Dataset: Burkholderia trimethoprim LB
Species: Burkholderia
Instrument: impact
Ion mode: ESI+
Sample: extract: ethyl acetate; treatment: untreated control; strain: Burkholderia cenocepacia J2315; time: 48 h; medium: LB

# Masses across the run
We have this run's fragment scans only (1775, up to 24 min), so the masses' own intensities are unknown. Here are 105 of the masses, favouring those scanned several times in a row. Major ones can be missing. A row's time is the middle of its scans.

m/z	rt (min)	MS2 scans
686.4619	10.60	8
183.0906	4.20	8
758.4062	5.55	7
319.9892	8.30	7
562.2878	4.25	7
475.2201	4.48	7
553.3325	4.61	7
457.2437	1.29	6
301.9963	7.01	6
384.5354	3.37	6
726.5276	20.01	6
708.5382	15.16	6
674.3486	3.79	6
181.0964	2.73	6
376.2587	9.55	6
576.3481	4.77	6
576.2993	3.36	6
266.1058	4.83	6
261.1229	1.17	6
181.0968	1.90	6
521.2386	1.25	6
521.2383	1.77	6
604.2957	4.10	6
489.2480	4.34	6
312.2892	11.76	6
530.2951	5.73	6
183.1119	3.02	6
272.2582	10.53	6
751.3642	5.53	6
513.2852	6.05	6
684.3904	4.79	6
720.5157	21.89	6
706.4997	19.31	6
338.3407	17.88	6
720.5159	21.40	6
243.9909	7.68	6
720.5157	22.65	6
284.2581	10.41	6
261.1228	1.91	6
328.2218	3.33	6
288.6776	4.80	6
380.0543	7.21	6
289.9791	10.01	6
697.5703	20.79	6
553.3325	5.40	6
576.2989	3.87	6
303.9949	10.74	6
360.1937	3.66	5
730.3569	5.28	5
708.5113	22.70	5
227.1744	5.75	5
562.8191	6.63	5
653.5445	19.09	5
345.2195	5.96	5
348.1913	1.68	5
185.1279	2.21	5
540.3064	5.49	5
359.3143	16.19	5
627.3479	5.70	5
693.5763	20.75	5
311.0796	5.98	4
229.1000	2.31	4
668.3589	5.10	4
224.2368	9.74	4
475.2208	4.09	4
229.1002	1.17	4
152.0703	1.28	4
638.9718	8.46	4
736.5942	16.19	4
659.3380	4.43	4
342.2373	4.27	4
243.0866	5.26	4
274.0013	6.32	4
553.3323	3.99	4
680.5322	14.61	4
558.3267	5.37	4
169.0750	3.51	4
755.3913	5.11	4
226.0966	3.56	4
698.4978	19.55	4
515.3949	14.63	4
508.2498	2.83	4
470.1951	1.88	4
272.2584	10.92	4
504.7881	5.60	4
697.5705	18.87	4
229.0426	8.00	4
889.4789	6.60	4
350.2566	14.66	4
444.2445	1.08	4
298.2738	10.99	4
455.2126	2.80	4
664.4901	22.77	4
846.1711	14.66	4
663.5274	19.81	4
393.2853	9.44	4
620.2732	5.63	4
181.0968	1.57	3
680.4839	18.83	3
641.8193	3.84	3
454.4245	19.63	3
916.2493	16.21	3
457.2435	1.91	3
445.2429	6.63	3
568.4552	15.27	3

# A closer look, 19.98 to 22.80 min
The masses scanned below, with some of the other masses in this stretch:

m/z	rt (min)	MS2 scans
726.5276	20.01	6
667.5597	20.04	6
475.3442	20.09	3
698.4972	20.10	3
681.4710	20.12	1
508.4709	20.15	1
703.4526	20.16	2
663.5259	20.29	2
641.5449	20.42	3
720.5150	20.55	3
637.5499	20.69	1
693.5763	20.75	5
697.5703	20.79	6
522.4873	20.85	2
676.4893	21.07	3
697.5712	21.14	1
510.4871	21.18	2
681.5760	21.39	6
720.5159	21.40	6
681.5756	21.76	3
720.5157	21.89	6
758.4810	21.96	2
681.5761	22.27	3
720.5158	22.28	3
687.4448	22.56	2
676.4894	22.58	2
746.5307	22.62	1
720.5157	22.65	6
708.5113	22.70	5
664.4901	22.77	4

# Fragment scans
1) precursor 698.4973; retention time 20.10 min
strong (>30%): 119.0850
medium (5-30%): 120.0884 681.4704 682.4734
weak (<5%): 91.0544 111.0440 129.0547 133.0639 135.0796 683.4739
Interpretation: Ion C42H68NO7+, likely [M+NH4]+ of C42H64O7; structure open. Confidence 0.72.
Peak assignments: 119.0850 C9H11+; 681.4704 C42H65O7+ (loss of NH3)
Structure candidates for C42H64O7 [M+NH4]+, most likely first: CCCCCCCCCCCCCCCCCC(=O)OCC(O)C1OC(c2ccc(C)c(C)c2)OC2COC(c3ccc(C)c(C)c3)OC21 0.33; other 0.67

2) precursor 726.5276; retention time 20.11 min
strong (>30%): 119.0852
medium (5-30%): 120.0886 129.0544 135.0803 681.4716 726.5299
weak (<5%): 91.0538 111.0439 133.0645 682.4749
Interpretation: Candidate ion formulas, none certain: C44H72NO7+ 0.57. If right, neutral C44H71NO7, [M+H]+. Assuming C44H72NO7+: assigned product ions: 681.4716 C42H65O7+, 135.0803 C9H11O+, 129.0544 C6H9O3+, 119.0852 C9H11+, 111.0439 C6H7O2+. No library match.

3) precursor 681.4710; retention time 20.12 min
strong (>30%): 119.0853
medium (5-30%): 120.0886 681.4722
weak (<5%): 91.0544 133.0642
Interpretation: Elutes with scan 1, and the two masses fit one molecule, C42H64O7, as [M+NH4]+ there and [M+H]+ here. That would make the ion C42H65O7+.
Peak assignments: 119.0853 C9H11+; 681.4722 C42H65O7+ precursor

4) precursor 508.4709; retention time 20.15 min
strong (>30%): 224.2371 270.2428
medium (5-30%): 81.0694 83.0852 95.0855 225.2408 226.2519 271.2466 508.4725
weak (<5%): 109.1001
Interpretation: Ion formula probably C32H62NO3+. Confidence 0.50.
Peak assignments: 81.0694 C6H9+; 83.0852 C6H11+; 95.0855 C7H11+; 109.1001 C8H13+; 224.2371 C15H30N+; 226.2519 C15H32N+; 270.2428 C16H32NO2+; 508.4725 C32H62NO3+ precursor
Structure candidates for C32H63NO4 [M+H-H2O]+, most likely first: CCCCCCCCCCCCCCCC(=O)NC(C(=O)O)C(O)CCCCCCCCCCCCC (in silico) 0.16; other 0.84

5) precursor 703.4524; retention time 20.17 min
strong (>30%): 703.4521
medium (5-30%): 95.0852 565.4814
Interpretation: Appears at about the same time as scan 1, and together they fit one molecule, C42H64O7, as [M+NH4]+ there and [M+Na]+ here. That would make the ion C42H64NaO7+.

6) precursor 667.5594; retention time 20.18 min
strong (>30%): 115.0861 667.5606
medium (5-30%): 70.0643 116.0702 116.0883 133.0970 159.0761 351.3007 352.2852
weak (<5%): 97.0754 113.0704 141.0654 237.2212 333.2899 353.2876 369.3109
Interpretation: Ion C39H75N2O6+, likely [M+H]+ of C39H74N2O6; structure open. Confidence 0.88. Likely class: Carboxylic acids and derivatives.
Peak assignments: 70.0643 C4H8N+; 115.0861 C5H11N2O+; 116.0702 C5H10NO2+; 133.0970 C5H13N2O2+; 159.0761 C6H11N2O3+; 333.2899 C21H37N2O+; 351.3007 C21H39N2O2+; 352.2852 C21H38NO3+; 667.5606 C39H75N2O6+ precursor
Structure candidates for C39H74N2O6 [M+H]+, most likely first: CCCCCCC=CCCCCCCCC(O)CC(=O)OC(CCCCCCCCCCCCC)CC(=O)NC(CCCN)C(=O)O (in silico) 0.11; other 0.89

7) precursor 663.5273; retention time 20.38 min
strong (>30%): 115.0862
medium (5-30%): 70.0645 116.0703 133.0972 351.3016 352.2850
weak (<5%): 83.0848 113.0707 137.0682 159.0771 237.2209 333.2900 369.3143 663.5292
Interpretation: Ion C37H72N2NaO6+, likely [M+Na]+ of C37H72N2O6; structure open. Confidence 0.87. Likely class: Carboxylic acids and derivatives. This ion alone may not settle the call.
Peak assignments: 70.0645 C4H8N+; 115.0862 C5H11N2O+; 116.0703 C5H10NO2+; 133.0972 C5H13N2O2+; 159.0771 C9H12NaO+; 333.2900 C21H37N2O+; 352.2850 C21H38NO3+; 663.5292 C37H72N2NaO6+ precursor

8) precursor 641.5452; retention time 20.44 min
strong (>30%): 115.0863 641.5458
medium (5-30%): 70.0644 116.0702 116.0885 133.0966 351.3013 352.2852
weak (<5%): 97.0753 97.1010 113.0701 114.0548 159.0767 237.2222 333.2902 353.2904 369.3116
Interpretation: Ion C37H73N2O6+, likely [M+H]+ of C37H72N2O6; structure open. Confidence 0.83. Likely class: Carboxylic acids and derivatives.
Peak assignments: 70.0644 C4H8N+; 115.0863 C5H11N2O+; 116.0702 C5H10NO2+; 133.0966 C5H13N2O2+; 159.0767 C6H11N2O3+; 333.2902 C21H37N2O+; 352.2852 C21H38NO3+; 369.3116 C21H41N2O3+; 641.5458 C37H73N2O6+ precursor

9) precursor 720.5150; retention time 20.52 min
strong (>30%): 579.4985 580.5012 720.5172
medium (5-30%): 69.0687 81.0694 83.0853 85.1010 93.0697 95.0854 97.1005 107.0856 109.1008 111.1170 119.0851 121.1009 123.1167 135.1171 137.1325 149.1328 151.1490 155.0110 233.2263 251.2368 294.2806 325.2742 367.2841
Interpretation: Tentatively the lipid PE 33:1;O (C38H74NO9P, [M+H]+). Confidence 0.89.
Peak assignments: 69.0687 C5H9+; 81.0694 C6H9+; 83.0853 C6H11+; 85.1010 C6H13+; 93.0697 C7H9+; 95.0854 C7H11+; 97.1005 C7H13+; 107.0856 C8H11+; 109.1008 C8H13+; 111.1170 C8H15+; 119.0851 C9H11+; 121.1009 C9H13+; 123.1167 C9H15+; 135.1171 C10H15+; 137.1325 C10H17+; 149.1328 C11H17+; 155.0110 C3H8O5P+; 233.2263 C17H29+; 251.2368 C17H31O+; 325.2742 C20H37O3+; 367.2841 C22H39O4+; 579.4985 C36H67O5+; 720.5172 C38H75NO9P+ precursor

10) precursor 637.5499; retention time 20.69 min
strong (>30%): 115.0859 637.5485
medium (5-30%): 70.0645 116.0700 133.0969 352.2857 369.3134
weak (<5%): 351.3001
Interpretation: Ion C38H73N2O5+, likely [M+H]+ of C38H72N2O5; structure open. Confidence 0.94. Likely class: Carboxylic acids and derivatives.
Peak assignments: 70.0645 C4H8N+; 115.0859 C5H11N2O+; 116.0700 C5H10NO2+; 133.0969 C5H13N2O2+; 351.3001 C21H39N2O2+; 352.2857 C21H38NO3+; 637.5485 C38H73N2O5+ precursor
Structure candidates for C38H72N2O5 [M+H]+, most likely first: CCCCCCCCC=CCCCCCCCC(=O)OC(CCCCCCC)CCCCCCC(=O)NC(CCCN)C(=O)O 0.12; CCCCCCC=CCCCCCCCC(=O)OC(CCCCCCCC)CCCCCCCC(=O)NC(CCCN)C(=O)O 0.04; CCCCCCCCC=CCCCCCCCC(=O)OC(CCCCCCCCCCCC)CC(=O)NC(CCCN)C(=O)O (in silico) 0.04; CCCCCCCCC=CCCCCCCCCCC(=O)OC(CCCCCC)CCCCCC(=O)NC(CCCN)C(=O)O 0.03; other 0.77

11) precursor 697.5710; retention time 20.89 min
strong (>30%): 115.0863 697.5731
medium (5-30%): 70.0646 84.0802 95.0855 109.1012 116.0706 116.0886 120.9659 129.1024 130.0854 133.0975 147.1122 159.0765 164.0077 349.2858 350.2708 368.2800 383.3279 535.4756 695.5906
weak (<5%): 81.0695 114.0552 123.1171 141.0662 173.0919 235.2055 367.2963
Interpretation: By mass alone: 147.1122 C6H15N2O2+, 129.1024 C6H13N2O+, 116.0706 C5H10NO2+, 115.0863 C5H11N2O+, 109.1012 C8H13+, 95.0855 C7H11+, 84.0802 C5H10N+, 70.0646 C4H8N+. Commonly read as 84.0802 (lysine or pipecolate immonium), 70.0646 (proline immonium), though other structures fit. Candidate ion formulas, none certain: C40H77N2O7+ 0.24. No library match.

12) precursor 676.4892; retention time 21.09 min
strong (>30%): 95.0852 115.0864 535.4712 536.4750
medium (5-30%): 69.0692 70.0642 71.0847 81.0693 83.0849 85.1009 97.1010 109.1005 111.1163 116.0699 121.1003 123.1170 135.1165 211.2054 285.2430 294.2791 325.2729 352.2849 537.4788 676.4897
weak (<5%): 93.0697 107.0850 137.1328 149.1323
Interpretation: PE 31:1, C36H70NO8P, [M+H]+; phosphatidylethanolamine by its class-specific fragments. Only the total of carbons and double bonds is known.
Peak assignments: 69.0692 C5H9+; 70.0642 C4H8N+; 71.0847 C5H11+; 81.0693 C6H9+; 83.0849 C6H11+; 85.1009 C6H13+; 93.0697 C7H9+; 95.0852 C7H11+; 97.1010 C7H13+; 107.0850 C8H11+; 109.1005 C8H13+; 111.1163 C8H15+; 116.0699 C5H10NO2+; 121.1003 C9H13+; 123.1170 C9H15+; 135.1165 C10H15+; 137.1328 C10H17+; 149.1323 C11H17+; 211.2054 C14H27O+; 285.2430 C17H33O3+; 294.2791 C19H36NO+; 325.2729 C20H37O3+; 352.2849 C21H38NO3+; 535.4712 C34H63O4+; 676.4897 C36H71NO8P+ precursor

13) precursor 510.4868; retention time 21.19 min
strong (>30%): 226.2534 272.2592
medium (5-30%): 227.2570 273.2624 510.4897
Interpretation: [M+H]+ of C32H63NO3; probably 2-(hexadecanoylamino)hexadecanoic acid, CCCCCCCCCCCCCCCC(=O)NC(CCCCCCCCCCCCCC)C(=O)O or a near isomer. Confidence 0.79. Likely class: Carboxylic acids and derivatives.
Peak assignments: 226.2534 C15H32N+; 272.2592 C16H34NO2+; 510.4897 C32H64NO3+ precursor

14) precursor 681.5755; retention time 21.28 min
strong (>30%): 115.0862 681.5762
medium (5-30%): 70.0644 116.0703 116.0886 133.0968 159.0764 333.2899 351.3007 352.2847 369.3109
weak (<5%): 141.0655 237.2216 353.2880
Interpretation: [M+H]+ of C40H76N2O6; a weak lead is CCCCCCCCCCCCCC(CC(=O)NC(CCCN)C(=O)O)OC(=O)CC(O)CCCCCCCC1CC1CCCCCC or something close to it. Confidence 0.53. Likely class: Carboxylic acids and derivatives.
Peak assignments: 70.0644 C4H8N+; 115.0862 C5H11N2O+; 116.0703 C5H10NO2+; 133.0968 C5H13N2O2+; 159.0764 C6H11N2O3+; 333.2899 C21H37N2O+; 351.3007 C21H39N2O2+; 352.2847 C21H38NO3+; 369.3109 C21H41N2O3+; 681.5762 C40H77N2O6+ precursor

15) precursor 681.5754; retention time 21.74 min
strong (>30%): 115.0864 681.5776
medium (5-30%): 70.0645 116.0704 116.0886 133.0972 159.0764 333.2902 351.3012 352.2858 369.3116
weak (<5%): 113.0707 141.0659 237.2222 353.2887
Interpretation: [M+H]+ of C40H76N2O6; a weak lead is CCCCCCCCCCCCCC(CC(=O)NC(CCCN)C(=O)O)OC(=O)CC(O)CCCCCCCC1CC1CCCCCC or something close to it. Confidence 0.53. Likely class: Carboxylic acids and derivatives.
Peak assignments: 70.0645 C4H8N+; 115.0864 C5H11N2O+; 116.0704 C5H10NO2+; 133.0972 C5H13N2O2+; 159.0764 C6H11N2O3+; 333.2902 C21H37N2O+; 681.5776 C40H77N2O6+ precursor

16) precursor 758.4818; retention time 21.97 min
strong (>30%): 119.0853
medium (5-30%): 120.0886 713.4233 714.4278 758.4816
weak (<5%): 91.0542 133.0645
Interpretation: Precursor loses C2H7N to 713.4233. By mass alone: 119.0853 C9H11+. Formula: undetermined. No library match.

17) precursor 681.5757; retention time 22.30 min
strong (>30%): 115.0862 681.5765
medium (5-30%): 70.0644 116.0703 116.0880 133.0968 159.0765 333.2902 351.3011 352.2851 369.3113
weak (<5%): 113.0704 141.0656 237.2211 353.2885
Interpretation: [M+H]+ of C40H76N2O6; a weak lead is CCCCCCCCCCCCCC(CC(=O)NC(CCCN)C(=O)O)OC(=O)CC(O)CCCCCCCC1CC1CCCCCC or something close to it. Confidence 0.53. Likely class: Carboxylic acids and derivatives.
Peak assignments: 70.0644 C4H8N+; 115.0862 C5H11N2O+; 116.0703 C5H10NO2+; 133.0968 C5H13N2O2+; 159.0765 C6H11N2O3+; 333.2902 C21H37N2O+; 352.2851 C21H38NO3+; 369.3113 C21H41N2O3+; 681.5765 C40H77N2O6+ precursor

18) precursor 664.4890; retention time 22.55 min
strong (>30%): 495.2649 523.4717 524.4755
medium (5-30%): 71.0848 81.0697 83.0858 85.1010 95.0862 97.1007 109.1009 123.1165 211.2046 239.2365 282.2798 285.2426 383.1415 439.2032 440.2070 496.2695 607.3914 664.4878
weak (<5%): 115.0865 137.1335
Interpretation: phosphatidylethanolamine; PE 30:0; C35H70NO8P; [M+H]+. Only the total of carbons and double bonds is known.
Peak assignments: 71.0848 C5H11+; 81.0697 C6H9+; 83.0858 C6H11+; 85.1010 C6H13+; 95.0862 C7H11+; 97.1007 C7H13+; 109.1009 C8H13+; 123.1165 C9H15+; 211.2046 C14H27O+; 239.2365 C16H31O+; 282.2798 C18H36NO+; 285.2426 C17H33O3+; 523.4717 C33H63O4+; 664.4878 C35H71NO8P+ precursor

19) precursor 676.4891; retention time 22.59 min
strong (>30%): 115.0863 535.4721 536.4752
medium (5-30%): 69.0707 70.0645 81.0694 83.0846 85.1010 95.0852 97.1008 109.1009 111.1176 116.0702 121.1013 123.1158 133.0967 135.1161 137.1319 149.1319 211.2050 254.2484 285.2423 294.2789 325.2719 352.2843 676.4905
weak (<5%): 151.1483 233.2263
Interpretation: phosphatidylethanolamine; PE 31:1; C36H70NO8P; [M+H]+.
Peak assignments: 69.0707 C5H9+; 70.0645 C4H8N+; 81.0694 C6H9+; 83.0846 C6H11+; 85.1010 C6H13+; 95.0852 C7H11+; 97.1008 C7H13+; 109.1009 C8H13+; 116.0702 C5H10NO2+; 121.1013 C9H13+; 123.1158 C9H15+; 135.1161 C10H15+; 137.1319 C10H17+; 149.1319 C11H17+; 151.1483 C11H19+; 211.2050 C14H27O+; 233.2263 C17H29+; 254.2484 C16H32NO+; 285.2423 C17H33O3+; 294.2789 C19H36NO+; 325.2719 C20H37O3+; 352.2843 C21H38NO3+; 535.4721 C34H63O4+; 676.4905 C36H71NO8P+ precursor

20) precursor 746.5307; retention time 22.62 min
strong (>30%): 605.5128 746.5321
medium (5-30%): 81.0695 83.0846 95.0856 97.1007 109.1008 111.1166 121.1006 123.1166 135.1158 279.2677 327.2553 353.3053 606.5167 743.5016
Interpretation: [M+H]+ of C40H76NO9P; a weak lead is CCCCCCCCC=CCCCCCCCC(=O)OC(COC(=O)CCCCCCCCCCCCCCC)COP(=O)(O)OCC(N)C=O or something close to it. Confidence 0.50. Likely class: Glycerophospholipids.
Peak assignments: 81.0695 C6H9+; 83.0846 C6H11+; 95.0856 C7H11+; 97.1007 C7H13+; 109.1008 C8H13+; 111.1166 C8H15+; 121.1006 C9H13+; 123.1166 C9H15+; 135.1158 C10H15+; 279.2677 C19H35O+; 327.2553 C22H33NO+•; 353.3053 C22H41O3+; 605.5128 C38H69O5+; 746.5321 C40H77NO9P+ precursor

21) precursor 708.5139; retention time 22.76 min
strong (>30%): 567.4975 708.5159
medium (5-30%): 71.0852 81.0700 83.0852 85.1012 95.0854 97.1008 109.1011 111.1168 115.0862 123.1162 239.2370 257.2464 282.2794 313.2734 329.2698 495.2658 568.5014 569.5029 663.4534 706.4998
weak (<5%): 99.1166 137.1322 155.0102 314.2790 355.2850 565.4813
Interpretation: [M+H]+ of PE 32:0;O, C37H74NO9P. Confidence 0.94.
Peak assignments: 71.0852 C5H11+; 81.0700 C6H9+; 83.0852 C6H11+; 85.1012 C6H13+; 95.0854 C7H11+; 97.1008 C7H13+; 99.1166 C7H15+; 109.1011 C8H13+; 111.1168 C8H15+; 123.1162 C9H15+; 137.1322 C10H17+; 155.0102 C3H8O5P+; 239.2370 C16H31O+; 257.2464 C16H33O2+; 282.2794 C18H36NO+; 313.2734 C19H37O3+; 355.2850 C21H39O4+; 565.4813 C35H65O5+; 567.4975 C35H67O5+; 663.4534 C35H68O9P+ (loss of C2H7N); 708.5159 C37H75NO9P+ precursor

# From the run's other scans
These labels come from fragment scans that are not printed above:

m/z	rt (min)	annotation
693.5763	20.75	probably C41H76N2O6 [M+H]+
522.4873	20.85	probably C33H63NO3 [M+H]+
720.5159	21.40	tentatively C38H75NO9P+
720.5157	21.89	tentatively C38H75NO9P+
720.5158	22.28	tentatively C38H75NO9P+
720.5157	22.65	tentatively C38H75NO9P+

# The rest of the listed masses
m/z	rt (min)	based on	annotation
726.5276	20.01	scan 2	unknown
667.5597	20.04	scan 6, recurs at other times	probably C39H74N2O6 [M+H]+ (perhaps background, or a peak's tail)
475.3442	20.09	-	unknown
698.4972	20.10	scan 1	probably C42H64O7 [M+NH4]+
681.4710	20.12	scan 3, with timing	probably [M+H]+ of the molecule that gives 698.4972 (C42H64O7)
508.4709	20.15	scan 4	tentatively C32H62NO3+
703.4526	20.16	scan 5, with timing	probably [M+Na]+ of the molecule that gives 698.4972 (C42H64O7)
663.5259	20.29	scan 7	probably C37H72N2O6 [M+Na]+
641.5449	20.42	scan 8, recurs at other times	probably C37H72N2O6 [M+H]+ (perhaps background, or a peak's tail)
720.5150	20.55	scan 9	tentatively PE 33:1;O, C38H74NO9P [M+H]+
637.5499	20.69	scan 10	probably C38H72N2O5 [M+H]+
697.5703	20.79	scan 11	unknown
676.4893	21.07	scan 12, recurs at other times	PE 31:1, C36H70NO8P [M+H]+ (perhaps background, or a peak's tail)
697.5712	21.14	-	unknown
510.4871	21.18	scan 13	likely 2-(hexadecanoylamino)hexadecanoic acid or an isomer, C32H63NO3 [M+H]+
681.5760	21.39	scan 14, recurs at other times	tentatively CCCCCCCCCCCCCC(CC(=O)NC(CCCN)C(=O)O)OC(=O)CC(O)CCCCCCCC1CC1CCCCCC or an isomer, C40H76N2O6 [M+H]+ (perhaps background, or a peak's tail)
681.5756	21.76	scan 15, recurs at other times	tentatively CCCCCCCCCCCCCC(CC(=O)NC(CCCN)C(=O)O)OC(=O)CC(O)CCCCCCCC1CC1CCCCCC or an isomer, C40H76N2O6 [M+H]+ (perhaps background, or a peak's tail)
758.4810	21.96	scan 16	unknown
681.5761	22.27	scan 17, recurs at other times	tentatively CCCCCCCCCCCCCC(CC(=O)NC(CCCN)C(=O)O)OC(=O)CC(O)CCCCCCCC1CC1CCCCCC or an isomer, C40H76N2O6 [M+H]+ (perhaps background, or a peak's tail)
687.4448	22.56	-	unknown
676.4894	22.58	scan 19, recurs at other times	PE 31:1, C36H70NO8P [M+H]+ (perhaps background, or a peak's tail)
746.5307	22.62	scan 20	tentatively CCCCCCCCC=CCCCCCCCC(=O)OC(COC(=O)CCCCCCCCCCCCCCC)COP(=O)(O)OCC(N)C=O or an isomer, C40H76NO9P [M+H]+
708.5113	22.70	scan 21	PE 32:0;O, C37H74NO9P [M+H]+
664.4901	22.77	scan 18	PE 30:0, C35H70NO8P [M+H]+

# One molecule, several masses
- At 20.10 min, 3 masses probably come from one molecule, C42H64O7: 698.4972 [M+NH4]+, 681.4710 [M+H]+ and 703.4526 [M+Na]+.